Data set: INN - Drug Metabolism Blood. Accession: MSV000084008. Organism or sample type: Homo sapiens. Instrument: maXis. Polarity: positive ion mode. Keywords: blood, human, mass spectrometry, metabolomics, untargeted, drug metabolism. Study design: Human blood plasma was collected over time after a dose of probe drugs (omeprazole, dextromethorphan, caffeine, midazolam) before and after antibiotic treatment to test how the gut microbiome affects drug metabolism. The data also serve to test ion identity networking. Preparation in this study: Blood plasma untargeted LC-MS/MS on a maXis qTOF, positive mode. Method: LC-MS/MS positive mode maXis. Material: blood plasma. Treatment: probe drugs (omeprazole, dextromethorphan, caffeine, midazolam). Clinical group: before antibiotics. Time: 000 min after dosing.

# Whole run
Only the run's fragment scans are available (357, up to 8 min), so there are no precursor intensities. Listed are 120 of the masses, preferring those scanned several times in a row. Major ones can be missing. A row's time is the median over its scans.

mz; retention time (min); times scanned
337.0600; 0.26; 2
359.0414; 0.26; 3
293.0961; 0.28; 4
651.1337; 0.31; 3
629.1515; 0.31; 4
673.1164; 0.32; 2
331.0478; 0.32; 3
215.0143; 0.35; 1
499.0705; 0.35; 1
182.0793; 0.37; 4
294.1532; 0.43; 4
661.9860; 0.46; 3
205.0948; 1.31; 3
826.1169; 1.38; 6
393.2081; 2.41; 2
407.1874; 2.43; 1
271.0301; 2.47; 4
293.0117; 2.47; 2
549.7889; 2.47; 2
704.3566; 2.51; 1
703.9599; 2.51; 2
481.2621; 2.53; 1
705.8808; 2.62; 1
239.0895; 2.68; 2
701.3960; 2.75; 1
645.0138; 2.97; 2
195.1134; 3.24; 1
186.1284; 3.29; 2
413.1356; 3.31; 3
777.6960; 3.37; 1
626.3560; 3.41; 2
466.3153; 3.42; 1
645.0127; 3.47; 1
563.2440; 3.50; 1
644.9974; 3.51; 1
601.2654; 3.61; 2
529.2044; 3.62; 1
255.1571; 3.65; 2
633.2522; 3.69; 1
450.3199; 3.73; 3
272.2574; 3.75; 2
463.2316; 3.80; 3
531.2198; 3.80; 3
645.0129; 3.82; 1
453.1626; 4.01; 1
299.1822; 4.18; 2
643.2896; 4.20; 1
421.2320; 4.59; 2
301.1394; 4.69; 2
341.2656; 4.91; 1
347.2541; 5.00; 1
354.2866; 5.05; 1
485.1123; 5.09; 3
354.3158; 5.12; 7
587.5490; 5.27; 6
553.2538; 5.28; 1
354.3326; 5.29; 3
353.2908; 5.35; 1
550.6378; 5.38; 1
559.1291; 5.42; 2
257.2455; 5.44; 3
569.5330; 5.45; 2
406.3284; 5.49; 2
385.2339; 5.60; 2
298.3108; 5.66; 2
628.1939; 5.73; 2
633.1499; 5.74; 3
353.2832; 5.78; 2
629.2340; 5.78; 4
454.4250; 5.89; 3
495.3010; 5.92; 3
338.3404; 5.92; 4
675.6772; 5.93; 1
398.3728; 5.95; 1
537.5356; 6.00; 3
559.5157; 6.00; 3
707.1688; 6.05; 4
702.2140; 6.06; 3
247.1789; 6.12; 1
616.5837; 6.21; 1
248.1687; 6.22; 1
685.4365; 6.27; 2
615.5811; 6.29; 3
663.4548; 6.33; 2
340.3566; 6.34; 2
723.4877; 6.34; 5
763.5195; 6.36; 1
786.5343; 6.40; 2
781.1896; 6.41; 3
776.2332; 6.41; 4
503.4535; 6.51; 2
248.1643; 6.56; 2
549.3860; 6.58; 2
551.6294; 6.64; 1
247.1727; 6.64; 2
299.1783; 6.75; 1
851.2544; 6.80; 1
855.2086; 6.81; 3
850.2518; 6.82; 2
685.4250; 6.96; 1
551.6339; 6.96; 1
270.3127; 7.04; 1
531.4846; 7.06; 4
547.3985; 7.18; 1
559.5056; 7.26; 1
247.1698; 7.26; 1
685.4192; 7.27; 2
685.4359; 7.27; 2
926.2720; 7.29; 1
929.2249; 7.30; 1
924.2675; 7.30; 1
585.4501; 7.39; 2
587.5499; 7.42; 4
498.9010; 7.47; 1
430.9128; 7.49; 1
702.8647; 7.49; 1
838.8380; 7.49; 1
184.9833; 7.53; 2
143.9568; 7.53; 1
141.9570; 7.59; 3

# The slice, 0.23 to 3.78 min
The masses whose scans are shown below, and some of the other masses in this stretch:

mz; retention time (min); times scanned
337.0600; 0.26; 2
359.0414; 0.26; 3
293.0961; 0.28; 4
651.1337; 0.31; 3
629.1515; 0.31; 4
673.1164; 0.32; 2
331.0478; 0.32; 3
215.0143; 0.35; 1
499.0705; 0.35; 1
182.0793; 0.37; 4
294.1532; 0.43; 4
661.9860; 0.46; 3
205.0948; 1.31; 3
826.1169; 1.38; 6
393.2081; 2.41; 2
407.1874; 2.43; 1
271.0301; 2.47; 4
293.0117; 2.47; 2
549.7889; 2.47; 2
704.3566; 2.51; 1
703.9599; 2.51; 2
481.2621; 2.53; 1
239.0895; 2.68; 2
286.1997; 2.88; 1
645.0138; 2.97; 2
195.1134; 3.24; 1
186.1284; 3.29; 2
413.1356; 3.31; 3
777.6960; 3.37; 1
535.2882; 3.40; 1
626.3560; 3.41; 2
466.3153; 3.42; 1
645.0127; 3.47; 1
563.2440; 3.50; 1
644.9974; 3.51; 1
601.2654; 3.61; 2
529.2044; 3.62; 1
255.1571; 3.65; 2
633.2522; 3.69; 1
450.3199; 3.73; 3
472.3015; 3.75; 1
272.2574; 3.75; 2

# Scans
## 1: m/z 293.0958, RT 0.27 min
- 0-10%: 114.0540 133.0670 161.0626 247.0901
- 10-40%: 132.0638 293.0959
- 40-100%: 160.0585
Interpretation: [M+H]+ of EDTA (C10H16N2O8); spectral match. C(C(=O)O)N(CCN(CC(=O)O)CC(=O)O)CC(=O)O. Belongs to Organic acids and derivatives / Carboxylic acids and derivatives.
Peak assignments:
- 293.0959: precursor
- 247.0901: C9H15N2O6+ loss of CH2O2
- 132.0638: C5H10NO3+ loss of C5H7NO5
- 114.0540: C5H8NO2+ loss of C5H9NO6

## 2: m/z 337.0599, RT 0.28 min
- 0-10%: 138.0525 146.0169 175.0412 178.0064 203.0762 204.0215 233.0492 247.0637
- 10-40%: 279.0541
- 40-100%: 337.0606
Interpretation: Comes out with scan 1, and the two masses fit one molecule, C10H16N2O8, as [M+H]+ there and [M+2Na-H]+ here. Without that clue: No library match. Candidate ion formulas, none certain: C13H13N4O5S+, score 0.48.

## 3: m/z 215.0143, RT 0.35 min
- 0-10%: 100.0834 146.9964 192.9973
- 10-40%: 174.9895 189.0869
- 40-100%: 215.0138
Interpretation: Tentative composition C6H8NaO7+. This scan alone may not settle the call.

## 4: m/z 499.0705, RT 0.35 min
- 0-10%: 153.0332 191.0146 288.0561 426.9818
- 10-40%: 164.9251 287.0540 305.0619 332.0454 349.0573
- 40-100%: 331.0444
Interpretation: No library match. Candidate ion formulas, none certain: C14H20N4O14P+, score 0.09.

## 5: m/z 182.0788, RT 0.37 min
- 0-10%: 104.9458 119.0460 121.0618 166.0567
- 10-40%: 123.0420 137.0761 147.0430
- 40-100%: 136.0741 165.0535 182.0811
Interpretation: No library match. Candidate ion formulas, none certain: C7H13NNaO3+, score 0.32. Losses from the precursor: NH3 to 165.0535, H2O + NH3 to 147.0430, CH2O2 to 136.0741.

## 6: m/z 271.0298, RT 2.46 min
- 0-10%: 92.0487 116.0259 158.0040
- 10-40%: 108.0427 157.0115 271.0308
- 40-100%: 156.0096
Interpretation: [M+H]+, C9H10N4O2S2, Cc1nnc(NS(=O)(=O)c2ccc(N)cc2)s1, sulfamethizole [level 2]. Class: Benzenoids / Benzene and substituted derivatives.
Peak assignments:
- 271.0308: precursor
- 92.0487: C6H6N+ from *c1ccc(N)cc1

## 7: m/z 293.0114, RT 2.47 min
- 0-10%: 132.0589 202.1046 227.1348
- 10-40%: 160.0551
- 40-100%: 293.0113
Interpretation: Elutes with scan 6, and together they fit one molecule, C9H10N4O2S2, as [M+H]+ there and [M+Na]+ here. That would make the ion C9H10N4NaO2S2+.

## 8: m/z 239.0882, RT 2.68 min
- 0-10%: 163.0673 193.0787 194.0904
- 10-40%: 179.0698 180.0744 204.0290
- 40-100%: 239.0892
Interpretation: Tentative composition C10H16NaO5+. (p = 0.66).
Candidates for C10H16O5 [M+Na]+, with the chance of each:
- diethyl 2-(3-oxopropyl)propanedioate, CCOC(=O)C(CCC=O)C(=O)OCC, p=0.16
- 1-O-ethyl 5-O-methyl 2-acetylpentanedioate, CCOC(=O)C(CCC(=O)OC)C(C)=O, p=0.05
- other, p=0.79

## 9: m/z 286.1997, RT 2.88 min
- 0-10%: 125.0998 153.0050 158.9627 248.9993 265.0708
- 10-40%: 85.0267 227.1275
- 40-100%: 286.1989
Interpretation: The ion is C15H28NO4+. (p = 0.93). Likely class: Fatty Acyls. This scan alone may not settle the call.
Peak assignments:
- 286.1989: precursor
- 227.1275: C12H19O4+ loss of C3H9N
- 85.0267: C4H5O2+

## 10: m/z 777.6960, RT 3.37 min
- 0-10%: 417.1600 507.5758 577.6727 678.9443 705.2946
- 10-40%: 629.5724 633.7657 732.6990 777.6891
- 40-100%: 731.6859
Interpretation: The ion is C47H94NaO6+. This scan alone may not settle the call. (p = 0.90).
Peak assignments:
- 777.6891: precursor
- 731.6859: C46H92NaO4+ loss of CH2O2
- 629.5724: C38H77O6+ loss of C9H17Na

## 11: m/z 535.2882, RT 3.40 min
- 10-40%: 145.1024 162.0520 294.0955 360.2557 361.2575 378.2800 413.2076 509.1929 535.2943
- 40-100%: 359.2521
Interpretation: Tentative composition C27H44NaO9+. This scan alone may not settle the call. (p = 0.76).
Peak assignments:
- 535.2943: precursor
- 359.2521: C21H36NaO3+ loss of C6H8O6
- 145.1024: C11H13+

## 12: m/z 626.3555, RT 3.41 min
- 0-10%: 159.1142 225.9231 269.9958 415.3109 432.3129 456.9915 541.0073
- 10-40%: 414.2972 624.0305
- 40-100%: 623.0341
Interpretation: The ion is C32H52NO11+. Some main peaks are unassigned, so the spectrum may be mixed.

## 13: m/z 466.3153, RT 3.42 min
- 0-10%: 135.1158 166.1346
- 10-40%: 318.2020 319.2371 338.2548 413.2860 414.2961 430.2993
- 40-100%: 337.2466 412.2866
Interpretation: Tentatively glycocholic acid, CC(CCC(=O)NCC(=O)O)C1CCC2C3C(O)CC4CC(O)CCC4(C)C3CC(O)C12C or a related isomer (C26H43NO6, [M+H]+). (p = 0.56). Likely class: Steroids and steroid derivatives.
Peak assignments:
- 430.2993: C26H40NO4+ loss of 2 H2O
- 413.2860: C23H41O6+ loss of C3H3N
- 412.2866: C26H38NO3+ loss of 3 H2O
- 338.2548: C16H36NO6+ loss of C10H8
- 135.1158: C10H15+
Candidates for C26H43NO6 [M+H]+, with the chance of each:
- glycohyocholic acid, CC(CCC(=O)NCC(=O)O)C1CCC2C3C(O)C(O)C4CC(O)CCC4(C)C3CCC12C, p=0.04
- glycocholic acid, CC(CCC(=O)NCC(=O)O)C1CCC2C3C(O)CC4CC(O)CCC4(C)C3CC(O)C12C, p=0.04
- CC(CCC(=O)NCC(=O)O)C1CCC2C3(O)CCC4CC(O)CCC4(C)C3CC(O)C12C, p=0.03
- other, p=0.89

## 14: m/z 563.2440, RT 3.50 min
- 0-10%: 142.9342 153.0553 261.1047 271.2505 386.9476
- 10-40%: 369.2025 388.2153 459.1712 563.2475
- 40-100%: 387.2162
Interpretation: The ion is C27H40NaO11+. This scan alone may not settle the call. (p = 0.93).
Peak assignments:
- 563.2475: precursor
- 153.0553: C8H9O3+

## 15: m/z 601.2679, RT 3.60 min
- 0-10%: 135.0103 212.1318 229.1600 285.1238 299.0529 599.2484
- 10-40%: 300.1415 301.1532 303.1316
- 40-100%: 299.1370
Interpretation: Ion C33H37N4O7+, likely [M+H]+ of C33H36N4O7; structure open. (p = 0.88). Likely class: Tetrapyrroles and derivatives.
Peak assignments:
- 285.1238: C16H17N2O3+

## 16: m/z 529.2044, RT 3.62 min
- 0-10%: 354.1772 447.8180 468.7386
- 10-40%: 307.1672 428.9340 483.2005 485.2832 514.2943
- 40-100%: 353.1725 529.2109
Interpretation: Tentative composition C26H34NaO10+.

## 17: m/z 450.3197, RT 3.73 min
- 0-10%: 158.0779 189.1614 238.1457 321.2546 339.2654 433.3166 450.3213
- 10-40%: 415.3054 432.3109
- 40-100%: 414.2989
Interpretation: C26H43NO5, [M+H]+: Glycoursodeoxycholic acid or an isomer (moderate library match). CC(CCC(=O)NCC(=O)O)C1CCC2C3C(O)CC4CC(O)CCC4(C)C3CCC12C Could also be Glycohyodeoxycholic acid (CC(CCC(=O)NCC(=O)O)C1CCC2C3CC(O)C4CC(O)CCC4(C)C3CCC12C). Class: Lipids and lipid-like molecules / Steroids and steroid derivatives.
Peak assignments:
- 450.3213: precursor
- 432.3109: C26H42NO4+ loss of H2O
- 414.2989: C26H40NO3+ loss of 2 H2O
- 339.2654: C24H35O+
- 321.2546: C24H33+
- 238.1457: C13H20NO3+

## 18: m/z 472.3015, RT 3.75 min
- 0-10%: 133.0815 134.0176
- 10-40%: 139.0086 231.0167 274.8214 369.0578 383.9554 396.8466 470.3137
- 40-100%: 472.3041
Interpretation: Appears at about the same time as scan 17, and together they fit one molecule, C26H43NO5, as [M+H]+ there and [M+Na]+ here. So this ion is probably C26H43NNaO5+.

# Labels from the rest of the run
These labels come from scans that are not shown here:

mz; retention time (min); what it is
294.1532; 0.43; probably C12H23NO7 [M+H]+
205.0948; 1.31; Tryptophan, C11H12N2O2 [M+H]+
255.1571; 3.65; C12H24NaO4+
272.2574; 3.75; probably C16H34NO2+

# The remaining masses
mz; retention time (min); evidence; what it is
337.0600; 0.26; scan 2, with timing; probably [M+2Na-H]+ of the molecule that gives 293.0961 (putatively EDTA), usually a lab contaminant
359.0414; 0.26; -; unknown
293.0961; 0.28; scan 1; putatively EDTA, C10H16N2O8 [M+H]+, usually a lab contaminant
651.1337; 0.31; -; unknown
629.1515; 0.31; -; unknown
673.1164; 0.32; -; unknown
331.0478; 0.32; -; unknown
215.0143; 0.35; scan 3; tentatively C6H8NaO7+
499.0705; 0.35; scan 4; unknown
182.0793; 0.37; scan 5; unknown
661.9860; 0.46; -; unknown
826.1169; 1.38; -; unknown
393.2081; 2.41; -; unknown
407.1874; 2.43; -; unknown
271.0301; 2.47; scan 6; putatively sulfamethizole, C9H10N4O2S2 [M+H]+, often an added standard
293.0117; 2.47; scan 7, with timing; probably [M+Na]+ of the molecule that gives 271.0301 (putatively sulfamethizole), often an added standard
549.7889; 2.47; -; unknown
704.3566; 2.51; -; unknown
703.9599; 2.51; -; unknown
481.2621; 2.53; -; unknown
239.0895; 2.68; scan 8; tentatively C10H16NaO5+
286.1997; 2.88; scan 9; probably C15H28NO4+
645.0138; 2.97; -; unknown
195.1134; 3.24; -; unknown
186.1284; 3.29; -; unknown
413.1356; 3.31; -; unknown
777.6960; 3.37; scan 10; probably C47H94NaO6+
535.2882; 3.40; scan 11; tentatively C27H44NaO9+
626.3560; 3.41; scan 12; probably C32H52NO11+ (the spectrum may be mixed)
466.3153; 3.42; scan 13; tentatively glycocholic acid or an isomer, C26H43NO6 [M+H]+
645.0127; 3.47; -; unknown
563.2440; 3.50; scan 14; probably C27H40NaO11+
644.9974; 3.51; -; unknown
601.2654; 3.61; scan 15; probably C33H36N4O7 [M+H]+
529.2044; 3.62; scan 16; tentatively C26H34NaO10+
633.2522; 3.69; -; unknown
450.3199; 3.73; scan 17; tentatively Glycoursodeoxycholic acid or an isomer, C26H43NO5 [M+H]+
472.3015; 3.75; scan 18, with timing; probably [M+Na]+ of the molecule that gives 450.3199 (tentatively Glycoursodeoxycholic acid or an isomer)

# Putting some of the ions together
- At 0.28 min, 2 masses probably come from one molecule, putatively EDTA (C10H16N2O8), usually a lab contaminant: 293.0961 [M+H]+ and 337.0600 [M+2Na-H]+.
- At 2.47 min, 2 masses probably come from one molecule, putatively sulfamethizole (C9H10N4O2S2), often an added standard: 271.0301 [M+H]+ and 293.0117 [M+Na]+.
- At 3.73 min, 2 masses probably come from one molecule, tentatively Glycoursodeoxycholic acid or an isomer (C26H43NO5): 450.3199 [M+H]+ and 472.3015 [M+Na]+.